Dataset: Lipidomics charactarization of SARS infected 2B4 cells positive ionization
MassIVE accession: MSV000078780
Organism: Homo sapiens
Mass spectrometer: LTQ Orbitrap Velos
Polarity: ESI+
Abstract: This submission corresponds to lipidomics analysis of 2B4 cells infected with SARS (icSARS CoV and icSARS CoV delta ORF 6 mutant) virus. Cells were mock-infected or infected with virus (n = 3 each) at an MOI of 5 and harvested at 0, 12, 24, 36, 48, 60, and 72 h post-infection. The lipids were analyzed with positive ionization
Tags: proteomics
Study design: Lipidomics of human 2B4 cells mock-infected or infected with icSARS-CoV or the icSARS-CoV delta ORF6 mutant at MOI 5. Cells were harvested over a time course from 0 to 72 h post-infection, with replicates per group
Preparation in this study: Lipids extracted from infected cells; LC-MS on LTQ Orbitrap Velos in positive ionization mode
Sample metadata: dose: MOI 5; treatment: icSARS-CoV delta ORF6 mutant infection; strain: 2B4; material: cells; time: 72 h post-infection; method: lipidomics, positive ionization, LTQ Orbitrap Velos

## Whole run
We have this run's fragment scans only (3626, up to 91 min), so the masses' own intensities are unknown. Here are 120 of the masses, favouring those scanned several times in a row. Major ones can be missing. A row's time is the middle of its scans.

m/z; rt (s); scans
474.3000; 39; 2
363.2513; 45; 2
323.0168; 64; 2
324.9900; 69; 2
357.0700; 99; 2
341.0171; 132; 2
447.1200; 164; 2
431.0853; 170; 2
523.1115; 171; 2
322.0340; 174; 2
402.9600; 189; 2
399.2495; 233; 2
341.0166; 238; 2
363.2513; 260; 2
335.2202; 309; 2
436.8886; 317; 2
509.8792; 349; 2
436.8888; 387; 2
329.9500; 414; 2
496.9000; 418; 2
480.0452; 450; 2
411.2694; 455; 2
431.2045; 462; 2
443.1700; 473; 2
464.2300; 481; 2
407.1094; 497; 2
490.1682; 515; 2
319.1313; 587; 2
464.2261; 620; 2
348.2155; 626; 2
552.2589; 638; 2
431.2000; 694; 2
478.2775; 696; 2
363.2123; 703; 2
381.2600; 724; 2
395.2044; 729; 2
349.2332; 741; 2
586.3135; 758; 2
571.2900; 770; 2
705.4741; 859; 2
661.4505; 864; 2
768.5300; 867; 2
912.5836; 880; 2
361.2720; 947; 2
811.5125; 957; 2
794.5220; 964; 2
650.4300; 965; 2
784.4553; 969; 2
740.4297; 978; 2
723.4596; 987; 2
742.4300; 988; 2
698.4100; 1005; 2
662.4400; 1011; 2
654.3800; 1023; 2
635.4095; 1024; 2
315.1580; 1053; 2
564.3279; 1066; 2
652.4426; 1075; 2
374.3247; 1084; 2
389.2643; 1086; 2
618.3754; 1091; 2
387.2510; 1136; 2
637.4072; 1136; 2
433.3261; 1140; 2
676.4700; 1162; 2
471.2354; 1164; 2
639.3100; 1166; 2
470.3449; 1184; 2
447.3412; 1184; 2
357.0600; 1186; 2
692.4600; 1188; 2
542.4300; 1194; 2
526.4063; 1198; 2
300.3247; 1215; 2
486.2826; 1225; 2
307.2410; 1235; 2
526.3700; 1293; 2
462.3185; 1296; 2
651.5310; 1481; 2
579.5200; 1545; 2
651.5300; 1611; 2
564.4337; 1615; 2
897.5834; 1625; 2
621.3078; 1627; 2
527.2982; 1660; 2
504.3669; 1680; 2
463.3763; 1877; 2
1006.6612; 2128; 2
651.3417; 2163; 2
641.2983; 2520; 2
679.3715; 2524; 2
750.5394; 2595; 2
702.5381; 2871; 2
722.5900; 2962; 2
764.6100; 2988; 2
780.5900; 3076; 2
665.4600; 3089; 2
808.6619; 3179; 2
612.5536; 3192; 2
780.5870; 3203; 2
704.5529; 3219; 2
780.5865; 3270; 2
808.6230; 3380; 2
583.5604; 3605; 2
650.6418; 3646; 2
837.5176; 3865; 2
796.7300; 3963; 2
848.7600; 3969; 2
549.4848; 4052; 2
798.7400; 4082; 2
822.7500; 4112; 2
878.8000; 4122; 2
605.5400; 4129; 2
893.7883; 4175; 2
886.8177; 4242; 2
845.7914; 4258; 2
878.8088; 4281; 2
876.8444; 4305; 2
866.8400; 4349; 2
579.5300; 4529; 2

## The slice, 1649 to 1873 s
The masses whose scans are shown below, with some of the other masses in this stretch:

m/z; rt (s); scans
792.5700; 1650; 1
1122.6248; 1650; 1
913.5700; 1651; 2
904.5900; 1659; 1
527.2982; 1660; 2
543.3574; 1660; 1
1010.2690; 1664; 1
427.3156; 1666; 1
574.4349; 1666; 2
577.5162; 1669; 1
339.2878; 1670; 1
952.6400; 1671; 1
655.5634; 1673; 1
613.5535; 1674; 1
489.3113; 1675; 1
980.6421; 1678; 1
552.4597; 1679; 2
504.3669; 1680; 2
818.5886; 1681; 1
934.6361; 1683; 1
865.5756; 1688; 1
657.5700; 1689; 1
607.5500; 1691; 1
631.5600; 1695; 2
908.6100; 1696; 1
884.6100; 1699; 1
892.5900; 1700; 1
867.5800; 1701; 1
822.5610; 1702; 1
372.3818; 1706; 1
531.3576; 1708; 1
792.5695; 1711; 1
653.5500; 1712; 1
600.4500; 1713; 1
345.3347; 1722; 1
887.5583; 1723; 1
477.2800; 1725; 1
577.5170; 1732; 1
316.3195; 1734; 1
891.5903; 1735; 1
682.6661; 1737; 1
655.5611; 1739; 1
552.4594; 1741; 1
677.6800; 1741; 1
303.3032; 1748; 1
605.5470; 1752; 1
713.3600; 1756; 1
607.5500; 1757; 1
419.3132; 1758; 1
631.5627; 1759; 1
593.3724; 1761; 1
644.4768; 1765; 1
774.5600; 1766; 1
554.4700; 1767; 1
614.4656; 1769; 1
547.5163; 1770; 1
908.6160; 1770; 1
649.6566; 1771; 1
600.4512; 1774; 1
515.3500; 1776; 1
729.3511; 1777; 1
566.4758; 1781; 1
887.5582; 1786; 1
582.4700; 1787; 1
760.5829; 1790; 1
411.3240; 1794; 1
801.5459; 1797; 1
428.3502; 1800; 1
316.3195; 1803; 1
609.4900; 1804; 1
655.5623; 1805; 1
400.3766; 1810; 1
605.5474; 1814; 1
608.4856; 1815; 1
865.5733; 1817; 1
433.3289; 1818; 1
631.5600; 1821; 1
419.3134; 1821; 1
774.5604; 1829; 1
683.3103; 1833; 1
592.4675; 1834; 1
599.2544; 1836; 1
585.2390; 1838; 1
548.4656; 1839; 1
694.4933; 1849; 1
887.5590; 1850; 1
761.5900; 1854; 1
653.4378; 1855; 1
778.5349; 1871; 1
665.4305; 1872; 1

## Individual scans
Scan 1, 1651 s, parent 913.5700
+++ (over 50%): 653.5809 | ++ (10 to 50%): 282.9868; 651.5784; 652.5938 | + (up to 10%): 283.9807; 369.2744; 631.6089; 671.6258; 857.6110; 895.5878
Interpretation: Ion C47H87NaO13P+, likely [M+Na]+ of C47H87O13P; structure open. This scan alone may not settle the call. Confidence 0.76.
Fragment ions:
- m/z 653.5809 C42H78NaO3+
- m/z 651.5784 C39H81NaO3P+

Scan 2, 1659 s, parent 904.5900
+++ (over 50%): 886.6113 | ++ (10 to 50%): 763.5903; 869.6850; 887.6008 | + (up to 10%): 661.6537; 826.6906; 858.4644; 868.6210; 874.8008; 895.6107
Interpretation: Best ion formula, uncertain: C47H87NO13P+. This scan alone may not settle the call. Some main peaks are unassigned, so the spectrum may be mixed.

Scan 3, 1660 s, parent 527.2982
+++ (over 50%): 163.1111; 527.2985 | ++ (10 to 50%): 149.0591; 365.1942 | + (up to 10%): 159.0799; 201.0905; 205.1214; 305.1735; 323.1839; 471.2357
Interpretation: Ion C31H43O7+, likely [M+H]+ of C31H42O7; structure open. Confidence 0.86.
Fragment ions:
- m/z 527.2985 C31H43O7+ (precursor)
- m/z 471.2357 C27H35O7+ (C4H8 lost)
- m/z 365.1942 C20H29O6+
- m/z 205.1214 C13H17O2+
- m/z 163.1111 C11H15O+
- m/z 159.0799 C11H11O+
- m/z 149.0591 C9H9O2+
Ranked candidates:
- 17% CC(C)(C)c1cc(CCC(=O)OCC2(COC(=O)CCc3ccc(O)c(C(C)(C)C)c3)COC2)ccc1O as [M+H]+ (in silico)
- 10% CC(C)(C)c1cc(CCC(=O)OCC(CO)(CO)COC(=O)CCc2ccc(O)c(C(C)(C)C)c2)ccc1O as [M+H-H2O]+
- 73% other

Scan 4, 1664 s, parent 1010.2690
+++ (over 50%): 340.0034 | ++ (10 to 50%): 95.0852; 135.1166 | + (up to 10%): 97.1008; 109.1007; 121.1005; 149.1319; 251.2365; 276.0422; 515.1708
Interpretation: By mass alone: 149.1319 C11H17+, 135.1166 C10H15+, 121.1005 C9H13+, 109.1007 C8H13+, 97.1008 C7H13+, 95.0852 C7H11+.

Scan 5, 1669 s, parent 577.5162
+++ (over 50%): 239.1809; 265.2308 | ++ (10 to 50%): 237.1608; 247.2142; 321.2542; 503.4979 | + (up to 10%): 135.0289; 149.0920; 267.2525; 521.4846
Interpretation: Ion formula C37H69O4+; adduct and structure open. This scan alone may not settle the call.

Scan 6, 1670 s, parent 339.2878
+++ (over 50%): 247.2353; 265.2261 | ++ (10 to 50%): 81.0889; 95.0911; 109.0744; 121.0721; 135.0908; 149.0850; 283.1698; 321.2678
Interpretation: Ion formula C21H39O3+; adduct and structure open. This scan alone may not settle the call. Some main peaks are unassigned, so the spectrum may be mixed.

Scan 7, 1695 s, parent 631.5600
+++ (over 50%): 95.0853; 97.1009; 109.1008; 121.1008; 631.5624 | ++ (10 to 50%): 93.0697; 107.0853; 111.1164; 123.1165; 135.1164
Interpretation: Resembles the [M+H-H2O]+ spectrum of DG 34:1 (m/z 577.5190); the precursor differs by +C4H6. Ion formula C41H75O4+. Treat the relationship as a lead only.
Fragment ions:
- m/z 631.5624 C41H75O4+ (precursor)
- m/z 135.1164 C10H15+
- m/z 123.1165 C9H15+
- m/z 121.1008 C9H13+
- m/z 111.1164 C8H15+
- m/z 109.1008 C8H13+
- m/z 107.0853 C8H11+
- m/z 97.1009 C7H13+
- m/z 95.0853 C7H11+
- m/z 93.0697 C7H9+

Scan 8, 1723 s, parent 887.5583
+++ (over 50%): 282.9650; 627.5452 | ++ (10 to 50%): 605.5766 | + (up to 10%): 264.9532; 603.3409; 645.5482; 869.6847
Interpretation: Ion formula C45H85NaO13P+; adduct and structure open. This scan alone may not settle the call. Confidence 0.94.

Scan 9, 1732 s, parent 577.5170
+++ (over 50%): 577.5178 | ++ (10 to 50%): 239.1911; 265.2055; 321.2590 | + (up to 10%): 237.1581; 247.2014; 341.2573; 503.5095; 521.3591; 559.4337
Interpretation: Best ion formula, uncertain: C37H69O4+. This scan alone may not settle the call.

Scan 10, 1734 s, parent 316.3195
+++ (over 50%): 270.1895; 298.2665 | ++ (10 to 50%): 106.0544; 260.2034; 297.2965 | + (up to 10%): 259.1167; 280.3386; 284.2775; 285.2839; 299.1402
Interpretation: Best ion formula, uncertain: C19H42NO2+. This scan alone may not settle the call.

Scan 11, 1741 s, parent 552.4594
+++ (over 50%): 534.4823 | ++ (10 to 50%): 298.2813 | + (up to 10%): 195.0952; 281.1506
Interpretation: Best ion formula, uncertain: C33H62NO5+. This scan alone may not settle the call.

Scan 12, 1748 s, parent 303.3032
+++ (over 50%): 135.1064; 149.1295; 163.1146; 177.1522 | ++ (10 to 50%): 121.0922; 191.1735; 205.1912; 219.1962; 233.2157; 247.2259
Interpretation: Ion formula C22H39+; adduct and structure open. This scan alone may not settle the call. Some main peaks are unassigned, so the spectrum may be mixed.

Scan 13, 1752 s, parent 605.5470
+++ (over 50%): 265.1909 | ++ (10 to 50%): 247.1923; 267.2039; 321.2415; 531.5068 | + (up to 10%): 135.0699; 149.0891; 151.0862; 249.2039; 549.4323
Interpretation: Ion formula C39H73O4+; adduct and structure open. This scan alone may not settle the call.

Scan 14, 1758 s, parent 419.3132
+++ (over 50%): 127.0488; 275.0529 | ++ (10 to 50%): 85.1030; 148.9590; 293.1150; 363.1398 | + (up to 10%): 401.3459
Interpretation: Ion formula C26H43O4+; adduct and structure open. This scan alone may not settle the call. Some main peaks are unassigned, so the spectrum may be mixed.

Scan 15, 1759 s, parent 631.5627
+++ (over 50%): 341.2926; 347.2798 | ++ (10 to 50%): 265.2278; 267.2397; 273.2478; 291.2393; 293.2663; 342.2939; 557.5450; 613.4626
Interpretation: Ion formula C41H75O4+; adduct and structure open. This scan alone may not settle the call. Some main peaks are unassigned, so the spectrum may be mixed.

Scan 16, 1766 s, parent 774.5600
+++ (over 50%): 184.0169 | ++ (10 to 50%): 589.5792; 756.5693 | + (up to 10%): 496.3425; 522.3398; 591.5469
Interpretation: Best ion formula, uncertain: C42H81NO9P+. This scan alone may not settle the call.

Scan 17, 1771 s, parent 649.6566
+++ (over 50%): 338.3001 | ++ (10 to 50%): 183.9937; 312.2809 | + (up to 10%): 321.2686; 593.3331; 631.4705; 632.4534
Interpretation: Best ion formula, uncertain: C42H85N2O2+. This scan alone may not settle the call.

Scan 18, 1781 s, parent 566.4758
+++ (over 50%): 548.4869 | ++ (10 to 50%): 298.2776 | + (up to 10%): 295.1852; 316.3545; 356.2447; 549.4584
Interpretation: Best ion formula, uncertain: C34H64NO5+. This scan alone may not settle the call.

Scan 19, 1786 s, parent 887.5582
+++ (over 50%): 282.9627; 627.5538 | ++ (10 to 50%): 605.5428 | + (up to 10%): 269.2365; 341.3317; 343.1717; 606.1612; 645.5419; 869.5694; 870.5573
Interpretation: A weak lead: PI 38:4, C47H83O13P, [M+H]+. This scan alone may not settle the call. Confidence 0.69.
Fragment ions:
- m/z 645.5419 C41H73O5+
- m/z 627.5538 C38H75O6+

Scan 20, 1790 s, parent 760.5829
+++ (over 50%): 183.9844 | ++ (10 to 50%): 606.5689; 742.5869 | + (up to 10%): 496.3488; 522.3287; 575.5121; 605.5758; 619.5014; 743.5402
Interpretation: Best ion formula, uncertain: C42H83NO8P+. This scan alone may not settle the call. Some main peaks are unassigned, so the spectrum may be mixed.

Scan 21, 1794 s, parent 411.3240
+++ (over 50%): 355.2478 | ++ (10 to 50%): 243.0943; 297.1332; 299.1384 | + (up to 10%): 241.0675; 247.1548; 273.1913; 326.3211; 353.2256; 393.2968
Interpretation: Ion formula C28H43O2+; adduct and structure open. This scan alone may not settle the call. Some main peaks are unassigned, so the spectrum may be mixed.

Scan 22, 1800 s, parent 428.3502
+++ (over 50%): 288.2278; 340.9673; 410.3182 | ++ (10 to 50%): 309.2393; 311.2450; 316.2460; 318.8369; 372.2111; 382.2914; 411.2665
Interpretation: Best ion formula, uncertain: C28H46NO2+. This scan alone may not settle the call. Some main peaks are unassigned, so the spectrum may be mixed.

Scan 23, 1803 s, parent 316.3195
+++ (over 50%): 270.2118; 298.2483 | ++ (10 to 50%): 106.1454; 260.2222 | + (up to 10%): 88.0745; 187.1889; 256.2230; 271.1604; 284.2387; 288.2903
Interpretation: Best ion formula, uncertain: C19H42NO2+.

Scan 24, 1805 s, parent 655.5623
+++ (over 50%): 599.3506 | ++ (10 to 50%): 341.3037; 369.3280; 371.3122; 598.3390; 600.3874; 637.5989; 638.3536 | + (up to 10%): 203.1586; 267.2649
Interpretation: Ion formula C43H75O4+; adduct and structure open. This scan alone may not settle the call. Some main peaks are unassigned, so the spectrum may be mixed.

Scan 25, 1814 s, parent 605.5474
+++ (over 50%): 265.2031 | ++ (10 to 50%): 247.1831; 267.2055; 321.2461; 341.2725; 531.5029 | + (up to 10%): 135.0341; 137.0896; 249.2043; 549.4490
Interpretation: Ion formula C39H73O4+; adduct and structure open. This scan alone may not settle the call.

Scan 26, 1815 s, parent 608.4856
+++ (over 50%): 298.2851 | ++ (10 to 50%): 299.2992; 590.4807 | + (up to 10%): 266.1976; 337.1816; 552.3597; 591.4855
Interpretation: Tentative formulas, best first: C36H66NO6+ 0.24.

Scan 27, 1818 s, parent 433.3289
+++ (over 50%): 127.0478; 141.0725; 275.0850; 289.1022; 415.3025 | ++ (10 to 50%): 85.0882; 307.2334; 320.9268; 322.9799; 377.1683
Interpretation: Best ion formula, uncertain: C27H45O4+. This scan alone may not settle the call. Some main peaks are unassigned, so the spectrum may be mixed.

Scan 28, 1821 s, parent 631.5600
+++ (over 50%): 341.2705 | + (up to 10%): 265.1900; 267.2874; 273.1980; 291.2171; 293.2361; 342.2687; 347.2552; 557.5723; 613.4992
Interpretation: Best ion formula, uncertain: C41H75O4+. This scan alone may not settle the call.

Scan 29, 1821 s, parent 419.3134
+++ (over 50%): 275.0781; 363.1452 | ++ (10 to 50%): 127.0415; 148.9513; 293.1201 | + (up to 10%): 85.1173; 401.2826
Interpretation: Ion formula C26H43O4+; adduct and structure open. This scan alone may not settle the call. Some main peaks are unassigned, so the spectrum may be mixed.

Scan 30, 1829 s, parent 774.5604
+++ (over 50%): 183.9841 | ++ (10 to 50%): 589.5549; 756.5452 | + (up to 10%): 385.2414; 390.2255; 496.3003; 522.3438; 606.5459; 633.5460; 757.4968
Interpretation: Best ion formula, uncertain: C42H81NO9P+.

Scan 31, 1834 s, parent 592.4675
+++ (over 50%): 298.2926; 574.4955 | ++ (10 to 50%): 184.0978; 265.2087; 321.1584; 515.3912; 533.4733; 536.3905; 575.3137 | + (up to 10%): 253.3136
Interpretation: Ion formula C32H67NO6P+; adduct and structure open. This scan alone may not settle the call.

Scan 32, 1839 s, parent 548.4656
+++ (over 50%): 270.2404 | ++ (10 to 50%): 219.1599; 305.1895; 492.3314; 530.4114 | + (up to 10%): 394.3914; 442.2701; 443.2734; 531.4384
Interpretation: Best ion formula, uncertain: C34H62NO4+. This scan alone may not settle the call.

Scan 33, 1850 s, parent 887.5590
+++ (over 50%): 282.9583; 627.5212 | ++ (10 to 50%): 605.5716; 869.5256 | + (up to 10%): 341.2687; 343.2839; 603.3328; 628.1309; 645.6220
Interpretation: Ion C45H85NaO13P+, likely [M+Na]+ of C45H85O13P; structure open. Confidence 0.92. Likely class: Glycerophospholipids. This scan alone may not settle the call.

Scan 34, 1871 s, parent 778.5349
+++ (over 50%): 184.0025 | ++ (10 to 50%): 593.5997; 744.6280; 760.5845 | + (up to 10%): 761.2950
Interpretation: [M+H]+ of PC 36:6, C44H76NO8P. Confidence 0.96.
Fragment ions:
- m/z 593.5997 C43H77+

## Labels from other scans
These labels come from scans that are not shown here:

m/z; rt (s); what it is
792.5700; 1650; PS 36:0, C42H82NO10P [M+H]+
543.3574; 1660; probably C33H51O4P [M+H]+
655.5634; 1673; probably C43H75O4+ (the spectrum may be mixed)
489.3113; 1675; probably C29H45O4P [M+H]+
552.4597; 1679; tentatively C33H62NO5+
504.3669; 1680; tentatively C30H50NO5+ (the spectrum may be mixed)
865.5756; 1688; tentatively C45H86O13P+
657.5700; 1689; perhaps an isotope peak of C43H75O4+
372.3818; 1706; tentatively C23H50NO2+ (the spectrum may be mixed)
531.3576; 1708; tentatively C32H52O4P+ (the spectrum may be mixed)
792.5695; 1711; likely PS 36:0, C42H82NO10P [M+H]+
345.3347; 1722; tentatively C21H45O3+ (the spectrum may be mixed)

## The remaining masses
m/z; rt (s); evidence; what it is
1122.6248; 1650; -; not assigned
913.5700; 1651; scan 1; probably C47H87O13P [M+Na]+
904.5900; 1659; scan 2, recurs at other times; tentatively C47H87NO13P+ (the spectrum may be mixed) (perhaps background, or a peak's tail)
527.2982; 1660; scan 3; probably C31H42O7 [M+H]+
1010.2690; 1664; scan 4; not assigned
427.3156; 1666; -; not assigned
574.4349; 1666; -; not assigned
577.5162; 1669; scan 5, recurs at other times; probably C37H69O4+ (perhaps background, or a peak's tail)
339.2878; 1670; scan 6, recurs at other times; probably C21H39O3+ (the spectrum may be mixed) (perhaps background, or a peak's tail)
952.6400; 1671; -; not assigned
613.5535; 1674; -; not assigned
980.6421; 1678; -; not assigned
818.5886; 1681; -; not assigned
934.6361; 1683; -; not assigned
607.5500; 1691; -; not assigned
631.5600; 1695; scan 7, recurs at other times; C41H75O4+ (perhaps background, or a peak's tail)
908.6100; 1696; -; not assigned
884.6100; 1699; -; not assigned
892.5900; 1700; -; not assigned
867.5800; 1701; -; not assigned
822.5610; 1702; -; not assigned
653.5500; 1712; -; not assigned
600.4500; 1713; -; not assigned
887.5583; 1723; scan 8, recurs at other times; probably C45H85NaO13P+ (perhaps background, or a peak's tail)
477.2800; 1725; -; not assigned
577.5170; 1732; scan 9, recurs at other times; tentatively C37H69O4+ (perhaps background, or a peak's tail)
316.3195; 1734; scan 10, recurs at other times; tentatively C19H42NO2+ (perhaps background, or a peak's tail)
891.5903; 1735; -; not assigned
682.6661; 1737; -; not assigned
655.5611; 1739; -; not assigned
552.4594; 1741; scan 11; tentatively C33H62NO5+
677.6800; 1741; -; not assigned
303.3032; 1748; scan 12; probably C22H39+ (the spectrum may be mixed)
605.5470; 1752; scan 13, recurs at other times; probably C39H73O4+ (perhaps background, or a peak's tail)
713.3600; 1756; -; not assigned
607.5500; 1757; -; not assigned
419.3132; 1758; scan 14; probably C26H43O4+ (the spectrum may be mixed)
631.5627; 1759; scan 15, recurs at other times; probably C41H75O4+ (the spectrum may be mixed) (perhaps background, or a peak's tail)
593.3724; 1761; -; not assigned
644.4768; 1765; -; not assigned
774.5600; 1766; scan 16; tentatively C42H81NO9P+
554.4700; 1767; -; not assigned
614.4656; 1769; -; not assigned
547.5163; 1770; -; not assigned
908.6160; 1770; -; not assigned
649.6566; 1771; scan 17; tentatively C42H85N2O2+
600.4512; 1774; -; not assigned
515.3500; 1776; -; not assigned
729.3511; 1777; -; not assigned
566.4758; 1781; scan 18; tentatively C34H64NO5+
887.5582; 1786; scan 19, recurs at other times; tentatively PI 38:4, C47H83O13P [M+H]+ (perhaps background, or a peak's tail)
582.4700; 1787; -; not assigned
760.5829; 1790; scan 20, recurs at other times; tentatively C42H83NO8P+ (the spectrum may be mixed) (perhaps background, or a peak's tail)
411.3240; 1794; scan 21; probably C28H43O2+ (the spectrum may be mixed)
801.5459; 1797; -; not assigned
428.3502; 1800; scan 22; tentatively C28H46NO2+ (the spectrum may be mixed)
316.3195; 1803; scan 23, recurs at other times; tentatively C19H42NO2+ (perhaps background, or a peak's tail)
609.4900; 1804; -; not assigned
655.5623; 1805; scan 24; probably C43H75O4+ (the spectrum may be mixed)
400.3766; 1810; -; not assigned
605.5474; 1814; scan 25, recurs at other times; probably C39H73O4+ (perhaps background, or a peak's tail)
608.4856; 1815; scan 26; not assigned
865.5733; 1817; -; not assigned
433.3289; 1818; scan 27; tentatively C27H45O4+ (the spectrum may be mixed)
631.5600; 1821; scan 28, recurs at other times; tentatively C41H75O4+ (perhaps background, or a peak's tail)
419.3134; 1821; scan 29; probably C26H43O4+ (the spectrum may be mixed)
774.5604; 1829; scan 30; tentatively C42H81NO9P+
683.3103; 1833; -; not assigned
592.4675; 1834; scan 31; probably C32H67NO6P+
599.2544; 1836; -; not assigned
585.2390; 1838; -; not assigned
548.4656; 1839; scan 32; tentatively C34H62NO4+
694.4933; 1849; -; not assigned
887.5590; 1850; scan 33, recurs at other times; probably C45H85O13P [M+Na]+ (perhaps background, or a peak's tail)
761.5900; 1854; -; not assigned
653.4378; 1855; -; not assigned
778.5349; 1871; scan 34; PC 36:6, C44H76NO8P [M+H]+
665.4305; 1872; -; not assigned